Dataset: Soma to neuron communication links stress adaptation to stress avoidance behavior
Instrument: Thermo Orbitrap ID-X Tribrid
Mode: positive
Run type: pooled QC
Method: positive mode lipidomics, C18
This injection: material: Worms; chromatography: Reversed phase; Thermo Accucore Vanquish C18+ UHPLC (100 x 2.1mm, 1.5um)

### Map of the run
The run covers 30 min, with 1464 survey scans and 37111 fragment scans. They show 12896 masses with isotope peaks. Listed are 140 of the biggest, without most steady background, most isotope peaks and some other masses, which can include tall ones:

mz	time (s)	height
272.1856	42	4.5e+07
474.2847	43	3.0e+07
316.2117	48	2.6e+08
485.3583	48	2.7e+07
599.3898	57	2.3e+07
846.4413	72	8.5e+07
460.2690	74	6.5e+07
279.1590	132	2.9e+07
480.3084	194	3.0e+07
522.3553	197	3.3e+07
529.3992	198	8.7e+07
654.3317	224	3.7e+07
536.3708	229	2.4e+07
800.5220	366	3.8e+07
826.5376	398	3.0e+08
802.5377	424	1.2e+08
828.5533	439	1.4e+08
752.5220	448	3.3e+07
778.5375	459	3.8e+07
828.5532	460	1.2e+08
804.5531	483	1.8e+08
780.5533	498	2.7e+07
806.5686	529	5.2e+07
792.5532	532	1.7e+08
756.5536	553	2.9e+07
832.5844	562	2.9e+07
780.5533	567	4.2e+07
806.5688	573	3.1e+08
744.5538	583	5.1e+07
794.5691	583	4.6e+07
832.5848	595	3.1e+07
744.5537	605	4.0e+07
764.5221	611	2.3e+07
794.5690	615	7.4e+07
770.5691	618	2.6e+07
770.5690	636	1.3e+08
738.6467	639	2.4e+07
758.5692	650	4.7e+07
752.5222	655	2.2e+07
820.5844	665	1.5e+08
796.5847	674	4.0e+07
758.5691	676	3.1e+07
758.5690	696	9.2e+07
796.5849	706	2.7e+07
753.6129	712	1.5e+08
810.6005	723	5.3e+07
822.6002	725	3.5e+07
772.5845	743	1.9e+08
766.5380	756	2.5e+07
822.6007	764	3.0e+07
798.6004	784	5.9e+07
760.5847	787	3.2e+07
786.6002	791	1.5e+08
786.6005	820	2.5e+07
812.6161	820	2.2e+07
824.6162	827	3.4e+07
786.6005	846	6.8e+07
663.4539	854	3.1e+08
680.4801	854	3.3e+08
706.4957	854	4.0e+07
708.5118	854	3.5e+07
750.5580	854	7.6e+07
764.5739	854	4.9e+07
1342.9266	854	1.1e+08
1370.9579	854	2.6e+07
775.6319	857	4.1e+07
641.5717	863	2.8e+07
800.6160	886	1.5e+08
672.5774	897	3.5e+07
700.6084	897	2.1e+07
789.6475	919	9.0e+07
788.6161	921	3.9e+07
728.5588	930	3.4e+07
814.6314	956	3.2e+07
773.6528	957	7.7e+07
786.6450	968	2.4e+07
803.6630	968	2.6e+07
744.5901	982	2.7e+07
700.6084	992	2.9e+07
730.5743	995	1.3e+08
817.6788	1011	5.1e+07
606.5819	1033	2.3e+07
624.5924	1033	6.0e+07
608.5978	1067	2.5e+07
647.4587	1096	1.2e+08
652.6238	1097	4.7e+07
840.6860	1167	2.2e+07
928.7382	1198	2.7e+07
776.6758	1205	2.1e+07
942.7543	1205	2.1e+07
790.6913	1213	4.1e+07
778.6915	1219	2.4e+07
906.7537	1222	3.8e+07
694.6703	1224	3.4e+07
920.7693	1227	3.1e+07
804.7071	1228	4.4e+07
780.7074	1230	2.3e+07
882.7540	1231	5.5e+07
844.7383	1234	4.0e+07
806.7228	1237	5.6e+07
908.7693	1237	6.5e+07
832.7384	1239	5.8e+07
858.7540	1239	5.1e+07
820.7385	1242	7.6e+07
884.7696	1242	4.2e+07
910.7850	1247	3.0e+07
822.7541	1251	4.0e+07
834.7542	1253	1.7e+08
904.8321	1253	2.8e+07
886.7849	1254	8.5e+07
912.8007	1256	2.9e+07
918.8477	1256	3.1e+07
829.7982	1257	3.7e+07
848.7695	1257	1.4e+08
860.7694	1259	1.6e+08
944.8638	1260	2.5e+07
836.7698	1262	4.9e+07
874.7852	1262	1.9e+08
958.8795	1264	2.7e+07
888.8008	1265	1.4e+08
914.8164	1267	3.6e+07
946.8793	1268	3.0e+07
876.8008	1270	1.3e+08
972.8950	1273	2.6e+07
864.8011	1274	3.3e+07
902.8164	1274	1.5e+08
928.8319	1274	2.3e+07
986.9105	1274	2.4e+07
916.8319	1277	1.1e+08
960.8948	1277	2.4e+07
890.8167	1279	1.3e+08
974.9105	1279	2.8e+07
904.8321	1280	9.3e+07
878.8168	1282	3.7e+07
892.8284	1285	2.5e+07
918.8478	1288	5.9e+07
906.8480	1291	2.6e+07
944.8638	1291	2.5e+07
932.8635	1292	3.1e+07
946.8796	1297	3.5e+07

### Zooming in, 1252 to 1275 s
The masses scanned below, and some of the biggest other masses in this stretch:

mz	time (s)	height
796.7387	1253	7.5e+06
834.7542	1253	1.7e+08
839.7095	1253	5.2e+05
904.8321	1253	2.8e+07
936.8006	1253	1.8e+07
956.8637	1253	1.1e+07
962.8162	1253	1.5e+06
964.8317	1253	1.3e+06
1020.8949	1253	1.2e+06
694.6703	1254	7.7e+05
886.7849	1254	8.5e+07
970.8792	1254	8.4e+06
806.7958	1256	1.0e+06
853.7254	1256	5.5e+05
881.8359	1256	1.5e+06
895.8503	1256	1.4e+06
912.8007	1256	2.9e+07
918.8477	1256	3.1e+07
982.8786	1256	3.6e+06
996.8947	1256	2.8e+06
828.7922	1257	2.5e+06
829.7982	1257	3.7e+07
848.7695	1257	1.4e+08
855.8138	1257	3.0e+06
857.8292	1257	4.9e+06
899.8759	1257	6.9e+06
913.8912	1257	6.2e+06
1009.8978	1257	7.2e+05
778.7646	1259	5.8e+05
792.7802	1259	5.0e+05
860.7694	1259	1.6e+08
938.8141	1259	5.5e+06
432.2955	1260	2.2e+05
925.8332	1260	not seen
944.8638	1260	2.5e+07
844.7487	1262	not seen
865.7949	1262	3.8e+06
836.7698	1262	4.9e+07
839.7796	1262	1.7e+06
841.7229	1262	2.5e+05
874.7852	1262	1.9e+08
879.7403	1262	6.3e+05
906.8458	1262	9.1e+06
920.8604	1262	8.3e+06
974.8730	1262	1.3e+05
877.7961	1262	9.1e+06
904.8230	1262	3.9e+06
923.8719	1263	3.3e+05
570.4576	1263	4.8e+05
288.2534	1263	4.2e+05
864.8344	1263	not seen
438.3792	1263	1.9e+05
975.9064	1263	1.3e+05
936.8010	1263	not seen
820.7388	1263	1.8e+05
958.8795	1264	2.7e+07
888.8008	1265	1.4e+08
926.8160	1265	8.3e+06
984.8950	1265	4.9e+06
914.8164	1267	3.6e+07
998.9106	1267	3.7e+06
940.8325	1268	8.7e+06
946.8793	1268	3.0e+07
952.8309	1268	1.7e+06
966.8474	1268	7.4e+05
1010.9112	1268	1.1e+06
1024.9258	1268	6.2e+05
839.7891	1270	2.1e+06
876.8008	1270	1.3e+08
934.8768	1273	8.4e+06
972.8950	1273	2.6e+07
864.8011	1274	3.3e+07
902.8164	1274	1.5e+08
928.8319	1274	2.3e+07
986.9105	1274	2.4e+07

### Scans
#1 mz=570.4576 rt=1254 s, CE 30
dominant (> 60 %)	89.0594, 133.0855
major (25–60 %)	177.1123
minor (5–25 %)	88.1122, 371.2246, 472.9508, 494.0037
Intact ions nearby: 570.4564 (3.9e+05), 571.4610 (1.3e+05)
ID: Likely formula C29H60O9 ([M+NH4]+, ion C29H64NO9+). (p = 0.94). Likely class: Organooxygen compounds.
Fragment ions:
  177.1123 C8H17O4+
  133.0855 C6H13O3+
  89.0594 C4H9O2+
Candidates for C29H60O9 [M+NH4]+, with the chance of each:
  CCCCCCCCCCCC(C)OCCOCCOCCOCCOCCOCCOCCOCCO 0.26
  CCCCCCCCCCCCCOCCOCCOCCOCCOCCOCCOCCOCCO 0.14
  CCCCCCCCCCC(CC)OCCOCCOCCOCCOCCOCCOCCOCCO (in silico) 0.04
  CCCCCCC(CCCCCC)OCCOCCOCCOCCOCCOCCOCCOCCO (in silico) 0.03
  something else 0.53

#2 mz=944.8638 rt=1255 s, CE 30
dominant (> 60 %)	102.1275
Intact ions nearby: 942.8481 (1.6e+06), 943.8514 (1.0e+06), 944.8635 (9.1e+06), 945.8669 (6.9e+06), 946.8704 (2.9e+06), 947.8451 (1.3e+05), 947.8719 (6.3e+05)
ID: The ion is C60H114NO6+. A better scan would help confirm this. (p = 0.91)

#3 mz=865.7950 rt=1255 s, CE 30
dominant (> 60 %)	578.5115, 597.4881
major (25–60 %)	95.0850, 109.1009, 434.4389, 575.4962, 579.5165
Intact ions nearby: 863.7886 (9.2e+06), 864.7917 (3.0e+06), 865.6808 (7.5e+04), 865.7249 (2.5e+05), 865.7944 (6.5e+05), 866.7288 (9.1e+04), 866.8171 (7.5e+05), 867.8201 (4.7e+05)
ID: Ion formula probably C53H105N2O6+. Another ion of the same compound would help confirm this.

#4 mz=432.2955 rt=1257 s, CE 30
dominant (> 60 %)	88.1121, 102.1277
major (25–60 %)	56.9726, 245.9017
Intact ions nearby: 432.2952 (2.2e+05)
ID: Ion formula probably C22H42NO7+. (p = 0.64).
Fragment ions:
  102.1277 C6H16N+
  88.1121 C5H14N+

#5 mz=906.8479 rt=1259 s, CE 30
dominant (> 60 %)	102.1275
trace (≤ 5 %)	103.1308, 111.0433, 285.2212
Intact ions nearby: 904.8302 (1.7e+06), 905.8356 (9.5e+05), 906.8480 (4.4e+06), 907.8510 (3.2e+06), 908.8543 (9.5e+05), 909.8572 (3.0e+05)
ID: The ion is C57H112NO6+. (p = 0.92)

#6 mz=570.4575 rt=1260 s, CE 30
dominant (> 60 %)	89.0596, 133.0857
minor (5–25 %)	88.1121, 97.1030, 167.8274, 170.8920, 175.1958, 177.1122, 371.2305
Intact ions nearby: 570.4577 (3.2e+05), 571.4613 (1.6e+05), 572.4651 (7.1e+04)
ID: Likely formula C29H60O9 ([M+NH4]+, ion C29H64NO9+). (p = 0.93). Likely class: Organooxygen compounds.
Fragment ions:
  177.1122 C8H17O4+
  133.0857 C6H13O3+
  89.0596 C4H9O2+
Candidates for C29H60O9 [M+NH4]+, with the chance of each:
  CCCCCCCCCCCC(C)OCCOCCOCCOCCOCCOCCOCCOCCO 0.26
  CCCCCCCCCCCCCOCCOCCOCCOCCOCCOCCOCCOCCO 0.14
  CCCCCCCCCCC(CC)OCCOCCOCCOCCOCCOCCOCCOCCO (in silico) 0.04
  CCCCCCC(CCCCCC)OCCOCCOCCOCCOCCOCCOCCOCCO (in silico) 0.03
  something else 0.53

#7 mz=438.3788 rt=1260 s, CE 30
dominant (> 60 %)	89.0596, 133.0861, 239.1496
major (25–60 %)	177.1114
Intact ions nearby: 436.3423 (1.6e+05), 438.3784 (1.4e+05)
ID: Likely formula C23H48O6 ([M+NH4]+, ion C23H52NO6+). (p = 0.89). Likely class: Organooxygen compounds.
Candidates for C23H48O6 [M+NH4]+, with the chance of each:
  2-[2-[2-[2-(2-tridecoxyethoxy)ethoxy]ethoxy]ethoxy]ethanol, CCCCCCCCCCCCCOCCOCCOCCOCCOCCO 0.13
  CCCCCCCCCCCC(C)OCCOCCOCCOCCOCCO (in silico) 0.08
  CCCCCCCC(CCCCC)OCCOCCOCCOCCOCCO 0.03
  something else 0.76

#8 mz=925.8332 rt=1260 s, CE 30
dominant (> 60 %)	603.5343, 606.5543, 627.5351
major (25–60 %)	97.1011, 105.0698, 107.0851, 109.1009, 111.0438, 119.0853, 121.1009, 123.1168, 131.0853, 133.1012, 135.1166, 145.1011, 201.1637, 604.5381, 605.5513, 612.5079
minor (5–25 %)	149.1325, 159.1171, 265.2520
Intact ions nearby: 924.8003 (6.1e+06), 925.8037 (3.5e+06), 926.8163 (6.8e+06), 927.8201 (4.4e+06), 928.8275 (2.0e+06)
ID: Fragments with one fitting formula: 149.1325 C11H17+, 145.1011 C11H13+, 135.1166 C10H15+, 133.1012 C10H13+, 131.0853 C10H11+, 123.1168 C9H15+, 121.1009 C9H13+, 119.0853 C9H11+, 111.0438 C6H7O2+, 109.1009 C8H13+, 107.0851 C8H11+, 105.0698 C8H9+, 97.1011 C7H13+.

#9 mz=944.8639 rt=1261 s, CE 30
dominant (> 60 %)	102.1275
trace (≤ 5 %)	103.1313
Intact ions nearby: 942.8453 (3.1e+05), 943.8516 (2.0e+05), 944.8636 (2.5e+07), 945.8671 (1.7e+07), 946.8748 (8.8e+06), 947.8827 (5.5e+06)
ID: Ion formula probably C60H114NO6+. (p = 0.65)

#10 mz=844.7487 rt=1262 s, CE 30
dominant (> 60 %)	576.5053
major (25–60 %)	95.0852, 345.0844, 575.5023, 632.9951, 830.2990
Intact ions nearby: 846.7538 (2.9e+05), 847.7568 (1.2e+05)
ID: Ion formula probably C54H99O6+. The selected precursor is its M+1 isotope peak.

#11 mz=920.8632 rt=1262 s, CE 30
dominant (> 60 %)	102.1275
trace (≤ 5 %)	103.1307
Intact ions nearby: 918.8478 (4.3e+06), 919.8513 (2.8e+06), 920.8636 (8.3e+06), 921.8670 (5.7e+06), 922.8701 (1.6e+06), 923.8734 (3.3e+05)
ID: The ion is C58H114NO6+. A better scan would help confirm this. (p = 0.90)

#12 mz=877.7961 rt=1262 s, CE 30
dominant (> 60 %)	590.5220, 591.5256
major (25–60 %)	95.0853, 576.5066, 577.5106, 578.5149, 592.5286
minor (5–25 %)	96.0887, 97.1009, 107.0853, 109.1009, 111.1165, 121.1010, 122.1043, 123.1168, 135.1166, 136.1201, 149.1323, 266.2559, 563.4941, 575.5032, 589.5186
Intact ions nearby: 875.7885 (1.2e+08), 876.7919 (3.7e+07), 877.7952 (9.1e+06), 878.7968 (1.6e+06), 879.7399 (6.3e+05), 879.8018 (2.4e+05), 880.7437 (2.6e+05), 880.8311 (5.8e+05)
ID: The ion is C54H105N2O6+. Another ion of the same compound would help confirm this. (p = 0.97).
Fragment ions:
  592.5286 C37H70NO4+
  589.5186 C38H69O4+
  578.5149 C36H68NO4+
  575.5032 C37H67O4+
  149.1323 C11H17+
  135.1166 C10H15+
  123.1168 C9H15+
  121.1010 C9H13+
  111.1165 C8H15+
  109.1009 C8H13+
  107.0853 C8H11+
  97.1009 C7H13+
  95.0853 C7H11+

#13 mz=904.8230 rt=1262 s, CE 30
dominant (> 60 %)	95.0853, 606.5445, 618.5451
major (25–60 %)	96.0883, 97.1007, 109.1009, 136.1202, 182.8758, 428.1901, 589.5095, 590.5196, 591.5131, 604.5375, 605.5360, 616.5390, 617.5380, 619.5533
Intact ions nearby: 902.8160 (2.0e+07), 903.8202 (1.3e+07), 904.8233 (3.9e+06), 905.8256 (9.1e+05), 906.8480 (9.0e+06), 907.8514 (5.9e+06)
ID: Ion formula probably C57H108NO6+. The selected precursor is its M+2 isotope peak. (p = 0.72)

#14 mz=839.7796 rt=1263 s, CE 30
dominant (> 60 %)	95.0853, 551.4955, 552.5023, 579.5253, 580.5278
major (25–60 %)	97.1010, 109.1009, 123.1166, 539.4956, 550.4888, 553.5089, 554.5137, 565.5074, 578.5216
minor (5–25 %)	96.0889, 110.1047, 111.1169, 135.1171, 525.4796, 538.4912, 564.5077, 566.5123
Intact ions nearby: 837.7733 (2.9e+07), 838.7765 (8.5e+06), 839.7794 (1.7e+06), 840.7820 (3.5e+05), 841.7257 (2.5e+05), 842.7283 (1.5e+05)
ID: The ion is C51H103N2O6+. Another ion of the same compound would help confirm this.

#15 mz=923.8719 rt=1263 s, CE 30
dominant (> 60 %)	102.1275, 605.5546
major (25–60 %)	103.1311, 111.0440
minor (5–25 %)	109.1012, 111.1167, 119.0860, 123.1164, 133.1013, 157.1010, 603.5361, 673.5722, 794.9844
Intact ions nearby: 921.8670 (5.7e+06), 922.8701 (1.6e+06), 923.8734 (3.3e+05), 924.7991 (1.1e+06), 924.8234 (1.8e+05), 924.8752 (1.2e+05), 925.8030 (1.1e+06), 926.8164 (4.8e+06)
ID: Ion formula probably C57H115N2O6+. Another ion of the same compound would help confirm this. (p = 0.88).
Fragment ions:
  157.1010 C12H13+
  133.1013 C10H13+
  123.1164 C9H15+
  119.0860 C9H11+
  111.1167 C8H15+
  111.0440 C6H7O2+
  109.1012 C8H13+
  102.1275 C6H16N+

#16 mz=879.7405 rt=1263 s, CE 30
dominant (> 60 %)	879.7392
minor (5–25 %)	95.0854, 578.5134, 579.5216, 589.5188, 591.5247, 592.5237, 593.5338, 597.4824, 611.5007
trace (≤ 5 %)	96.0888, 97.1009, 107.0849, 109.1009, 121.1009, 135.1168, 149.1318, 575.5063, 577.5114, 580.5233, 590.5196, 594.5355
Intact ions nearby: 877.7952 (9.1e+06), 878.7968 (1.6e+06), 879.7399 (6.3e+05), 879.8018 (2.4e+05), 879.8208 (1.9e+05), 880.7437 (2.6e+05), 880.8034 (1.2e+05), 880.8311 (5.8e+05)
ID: Likely formula C55H100O6 ([M+Na]+, ion C55H100NaO6+).

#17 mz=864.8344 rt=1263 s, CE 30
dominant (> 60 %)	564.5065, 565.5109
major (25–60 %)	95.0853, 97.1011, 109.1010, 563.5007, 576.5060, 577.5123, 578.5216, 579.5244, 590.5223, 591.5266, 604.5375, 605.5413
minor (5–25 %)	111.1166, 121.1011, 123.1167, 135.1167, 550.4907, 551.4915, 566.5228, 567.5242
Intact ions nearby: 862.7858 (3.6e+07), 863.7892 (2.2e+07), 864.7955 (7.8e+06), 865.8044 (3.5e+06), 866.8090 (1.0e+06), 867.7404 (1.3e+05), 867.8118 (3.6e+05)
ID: Fragments with one fitting formula: 135.1167 C10H15+, 123.1167 C9H15+, 121.1011 C9H13+, 111.1166 C8H15+, 109.1010 C8H13+, 97.1011 C7H13+, 95.0853 C7H11+.

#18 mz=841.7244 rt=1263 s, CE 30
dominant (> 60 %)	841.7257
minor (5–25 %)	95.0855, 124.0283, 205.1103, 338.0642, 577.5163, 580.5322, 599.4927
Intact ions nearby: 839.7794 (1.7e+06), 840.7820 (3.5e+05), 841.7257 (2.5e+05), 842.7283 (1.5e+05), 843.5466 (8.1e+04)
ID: The ion is C52H98NaO6+. Another ion of the same compound would help confirm this.

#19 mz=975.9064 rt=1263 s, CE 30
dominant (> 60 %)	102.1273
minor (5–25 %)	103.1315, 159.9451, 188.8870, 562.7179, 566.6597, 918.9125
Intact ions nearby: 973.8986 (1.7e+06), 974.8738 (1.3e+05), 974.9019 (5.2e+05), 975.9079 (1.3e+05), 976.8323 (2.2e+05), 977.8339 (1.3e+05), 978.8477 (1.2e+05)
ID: The ion is C61H119N2O6+. Another ion of the same compound would help confirm this. (p = 0.93).
Fragment ions:
  102.1273 C6H16N+

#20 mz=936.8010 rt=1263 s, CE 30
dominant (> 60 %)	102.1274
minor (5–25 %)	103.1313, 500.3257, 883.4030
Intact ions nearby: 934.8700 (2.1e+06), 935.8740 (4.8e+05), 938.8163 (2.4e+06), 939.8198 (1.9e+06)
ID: The ion is C60H106NO6+. (p = 0.90).
Fragment ions:
  102.1274 C6H16N+

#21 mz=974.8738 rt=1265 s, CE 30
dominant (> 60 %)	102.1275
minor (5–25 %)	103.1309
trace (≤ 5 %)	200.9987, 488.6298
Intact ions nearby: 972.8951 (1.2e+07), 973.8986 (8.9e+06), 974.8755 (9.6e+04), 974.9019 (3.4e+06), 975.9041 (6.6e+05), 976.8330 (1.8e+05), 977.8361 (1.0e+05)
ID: Ion formula probably C61H116NO7+. Another ion of the same compound would help confirm this. (p = 0.62) The spectrum may be mixed.
Fragment ions:
  102.1275 C6H16N+

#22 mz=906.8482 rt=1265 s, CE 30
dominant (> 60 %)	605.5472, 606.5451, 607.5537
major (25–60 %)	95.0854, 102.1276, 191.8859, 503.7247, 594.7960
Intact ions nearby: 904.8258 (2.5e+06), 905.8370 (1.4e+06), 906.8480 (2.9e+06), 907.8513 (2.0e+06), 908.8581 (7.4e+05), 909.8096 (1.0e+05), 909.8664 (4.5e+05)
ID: The ion is C57H112NO6+. (p = 0.97).
Fragment ions:
  606.5451 C38H72NO4+
  95.0854 C7H11+

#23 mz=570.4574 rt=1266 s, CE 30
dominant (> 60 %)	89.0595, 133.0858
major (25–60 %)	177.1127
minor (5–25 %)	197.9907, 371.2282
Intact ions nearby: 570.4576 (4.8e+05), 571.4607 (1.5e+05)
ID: Likely formula C29H60O9 ([M+NH4]+, ion C29H64NO9+). (p = 0.95). Likely class: Organooxygen compounds.
Fragment ions:
  177.1127 C8H17O4+
  133.0858 C6H13O3+
  89.0595 C4H9O2+
Candidates for C29H60O9 [M+NH4]+, with the chance of each:
  CCCCCCCCCCCC(C)OCCOCCOCCOCCOCCOCCOCCOCCO 0.26
  CCCCCCCCCCCCCOCCOCCOCCOCCOCCOCCOCCOCCO 0.14
  CCCCCCCCCCC(CC)OCCOCCOCCOCCOCCOCCOCCOCCO (in silico) 0.04
  CCCCCCC(CCCCCC)OCCOCCOCCOCCOCCOCCOCCOCCO (in silico) 0.03
  something else 0.53

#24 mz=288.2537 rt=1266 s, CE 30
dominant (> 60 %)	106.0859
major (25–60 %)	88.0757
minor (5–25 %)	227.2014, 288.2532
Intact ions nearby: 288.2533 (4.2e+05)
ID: Lauryl diethanolamide, CCCCCCCCCCCC(=O)N(CCO)CCO or a close isomer (C16H33NO3, [M+H]+). (p = 0.99).
Fragment ions:
  288.2532 precursor
  106.0859 C4H12NO2+
  88.0757 C4H10NO+
Candidates for C16H33NO3 [M+H]+, with the chance of each:
  Lauryl diethanolamide, CCCCCCCCCCCC(=O)N(CCO)CCO 0.16
  something else 0.84

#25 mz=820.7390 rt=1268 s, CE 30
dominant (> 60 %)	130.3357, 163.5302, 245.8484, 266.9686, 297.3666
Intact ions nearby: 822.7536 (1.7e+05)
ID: Ion formula probably C51H98NO6+. A better scan would help confirm this. Much of the strong signal is not assigned to this ion.

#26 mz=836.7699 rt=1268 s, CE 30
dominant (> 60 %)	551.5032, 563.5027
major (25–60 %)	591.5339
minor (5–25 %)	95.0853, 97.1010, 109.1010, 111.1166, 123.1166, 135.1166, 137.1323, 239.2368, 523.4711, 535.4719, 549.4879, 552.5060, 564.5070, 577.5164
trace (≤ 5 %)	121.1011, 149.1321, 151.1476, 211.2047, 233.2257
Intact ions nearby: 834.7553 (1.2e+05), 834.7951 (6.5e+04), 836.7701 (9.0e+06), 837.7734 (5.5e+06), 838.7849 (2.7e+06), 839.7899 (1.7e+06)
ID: Lipid: TG 49:1 (C52H98O6, [M+NH4]+).
Fragment ions:
  591.5339 C38H71O4+
  577.5164 C37H69O4+
  563.5027 C36H67O4+
  551.5032 C35H67O4+
  549.4879 C35H65O4+
  535.4719 C34H63O4+
  523.4711 C33H63O4+
  239.2368 C16H31O+
  137.1323 C10H17+
  135.1166 C10H15+
  123.1166 C9H15+
  121.1011 C9H13+
  111.1166 C8H15+
  109.1010 C8H13+
  97.1010 C7H13+
  95.0853 C7H11+

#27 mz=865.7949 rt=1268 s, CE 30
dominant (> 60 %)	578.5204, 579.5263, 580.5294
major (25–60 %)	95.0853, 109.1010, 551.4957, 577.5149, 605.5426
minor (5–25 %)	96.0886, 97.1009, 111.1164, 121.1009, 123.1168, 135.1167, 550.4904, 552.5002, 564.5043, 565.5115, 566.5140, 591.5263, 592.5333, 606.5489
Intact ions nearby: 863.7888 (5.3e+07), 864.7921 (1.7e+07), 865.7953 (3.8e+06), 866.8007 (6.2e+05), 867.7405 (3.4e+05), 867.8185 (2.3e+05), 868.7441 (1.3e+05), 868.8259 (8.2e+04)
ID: The ion is C53H105N2O6+. Another ion of the same compound would help confirm this.

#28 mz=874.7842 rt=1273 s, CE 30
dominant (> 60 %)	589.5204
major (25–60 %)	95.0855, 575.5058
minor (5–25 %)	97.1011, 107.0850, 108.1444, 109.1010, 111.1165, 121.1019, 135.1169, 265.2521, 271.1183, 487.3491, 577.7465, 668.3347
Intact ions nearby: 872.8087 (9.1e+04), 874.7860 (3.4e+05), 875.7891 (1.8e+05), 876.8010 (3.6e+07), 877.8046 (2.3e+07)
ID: Comes out with scan 16, and the two masses fit one molecule, C55H100O6, as [M+Na]+ there and [M+NH4]+ here. Lipid: TG 52:3 (C55H100O6, [M+NH4]+).
Fragment ions:
  265.2521 C18H33O+
  135.1169 C10H15+
  121.1019 C9H13+
  111.1165 C8H15+
  109.1010 C8H13+
  107.0850 C8H11+
  97.1011 C7H13+
  95.0855 C7H11+

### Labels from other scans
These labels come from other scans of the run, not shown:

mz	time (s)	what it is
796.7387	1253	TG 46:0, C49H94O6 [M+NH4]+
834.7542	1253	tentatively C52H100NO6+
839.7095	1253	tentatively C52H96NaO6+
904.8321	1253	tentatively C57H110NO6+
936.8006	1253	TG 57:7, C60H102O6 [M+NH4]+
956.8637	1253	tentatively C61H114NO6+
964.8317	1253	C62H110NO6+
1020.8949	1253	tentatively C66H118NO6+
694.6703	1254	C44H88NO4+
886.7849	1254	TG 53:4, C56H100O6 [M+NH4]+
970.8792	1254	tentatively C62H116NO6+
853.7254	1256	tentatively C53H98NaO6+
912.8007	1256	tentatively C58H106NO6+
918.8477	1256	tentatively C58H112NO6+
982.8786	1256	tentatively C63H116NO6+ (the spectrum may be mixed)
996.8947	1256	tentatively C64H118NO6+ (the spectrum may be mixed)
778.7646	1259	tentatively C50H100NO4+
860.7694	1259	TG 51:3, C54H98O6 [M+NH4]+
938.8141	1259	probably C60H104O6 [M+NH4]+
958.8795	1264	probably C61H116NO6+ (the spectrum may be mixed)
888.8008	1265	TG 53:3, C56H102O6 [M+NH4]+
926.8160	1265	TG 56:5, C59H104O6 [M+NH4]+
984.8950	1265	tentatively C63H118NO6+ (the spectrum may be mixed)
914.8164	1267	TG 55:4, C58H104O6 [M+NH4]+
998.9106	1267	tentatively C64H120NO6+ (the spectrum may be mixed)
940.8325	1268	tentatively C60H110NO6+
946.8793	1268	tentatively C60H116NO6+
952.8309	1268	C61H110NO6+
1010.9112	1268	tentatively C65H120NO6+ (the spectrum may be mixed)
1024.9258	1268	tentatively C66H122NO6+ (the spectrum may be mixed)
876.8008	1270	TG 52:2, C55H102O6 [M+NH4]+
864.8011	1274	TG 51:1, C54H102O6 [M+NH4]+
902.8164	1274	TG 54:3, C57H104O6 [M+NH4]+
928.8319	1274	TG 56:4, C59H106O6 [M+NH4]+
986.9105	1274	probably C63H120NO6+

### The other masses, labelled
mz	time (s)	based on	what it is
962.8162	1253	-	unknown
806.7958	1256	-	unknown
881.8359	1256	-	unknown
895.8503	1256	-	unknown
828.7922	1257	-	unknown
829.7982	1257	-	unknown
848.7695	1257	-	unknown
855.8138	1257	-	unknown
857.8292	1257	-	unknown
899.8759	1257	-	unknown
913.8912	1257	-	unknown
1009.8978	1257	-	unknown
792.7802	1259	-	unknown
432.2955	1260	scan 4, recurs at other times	tentatively C22H42NO7+ (perhaps background, or a peak's tail)
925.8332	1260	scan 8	unknown
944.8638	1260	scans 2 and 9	probably C60H114NO6+
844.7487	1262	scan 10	perhaps an isotope peak of C54H99O6+ (not in the survey scan, so doubtful)
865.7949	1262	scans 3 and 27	tentatively C53H105N2O6+
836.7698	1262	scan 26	TG 49:1, C52H98O6 [M+NH4]+
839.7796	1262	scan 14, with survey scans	probably an isotope peak of 836.7698, and not the ion that its scan alone suggests
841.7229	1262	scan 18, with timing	probably [M+Na]+ of the molecule that gives 836.7698 (TG 49:1)
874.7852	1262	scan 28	TG 52:3, C55H100O6 [M+NH4]+
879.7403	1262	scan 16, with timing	probably [M+Na]+ of the molecule that gives 874.7852 (TG 52:3)
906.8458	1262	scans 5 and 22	C57H112NO6+
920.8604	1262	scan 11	probably C58H114NO6+
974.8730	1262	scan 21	tentatively C61H116NO7+ (the spectrum may be mixed)
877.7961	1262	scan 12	probably C54H105N2O6+
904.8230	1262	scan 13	perhaps an isotope peak of C57H108NO6+
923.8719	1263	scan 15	tentatively C57H115N2O6+
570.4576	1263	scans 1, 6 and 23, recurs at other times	probably C29H60O9 [M+NH4]+ (perhaps background, or a peak's tail)
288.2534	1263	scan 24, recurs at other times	Lauryl diethanolamide or an isomer, C16H33NO3 [M+H]+, usually a lab contaminant (perhaps background, or a peak's tail)
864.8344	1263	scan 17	unknown
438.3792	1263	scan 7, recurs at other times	probably C23H48O6 [M+NH4]+ (perhaps background, or a peak's tail)
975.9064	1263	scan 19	probably C61H119N2O6+
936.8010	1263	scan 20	C60H106NO6+ (not in the survey scan, so doubtful)
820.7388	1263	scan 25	tentatively C51H98NO6+ (the spectrum may be mixed)
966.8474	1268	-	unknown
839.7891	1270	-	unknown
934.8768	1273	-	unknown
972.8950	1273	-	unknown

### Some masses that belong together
- At 1262 s, 2 masses probably come from one molecule, TG 52:3 (C55H100O6): 874.7852 [M+NH4]+ and 879.7403 [M+Na]+.
- At 1262 s, 2 masses probably come from one molecule, TG 49:1 (C52H98O6): 836.7698 [M+NH4]+ and 841.7229 [M+Na]+.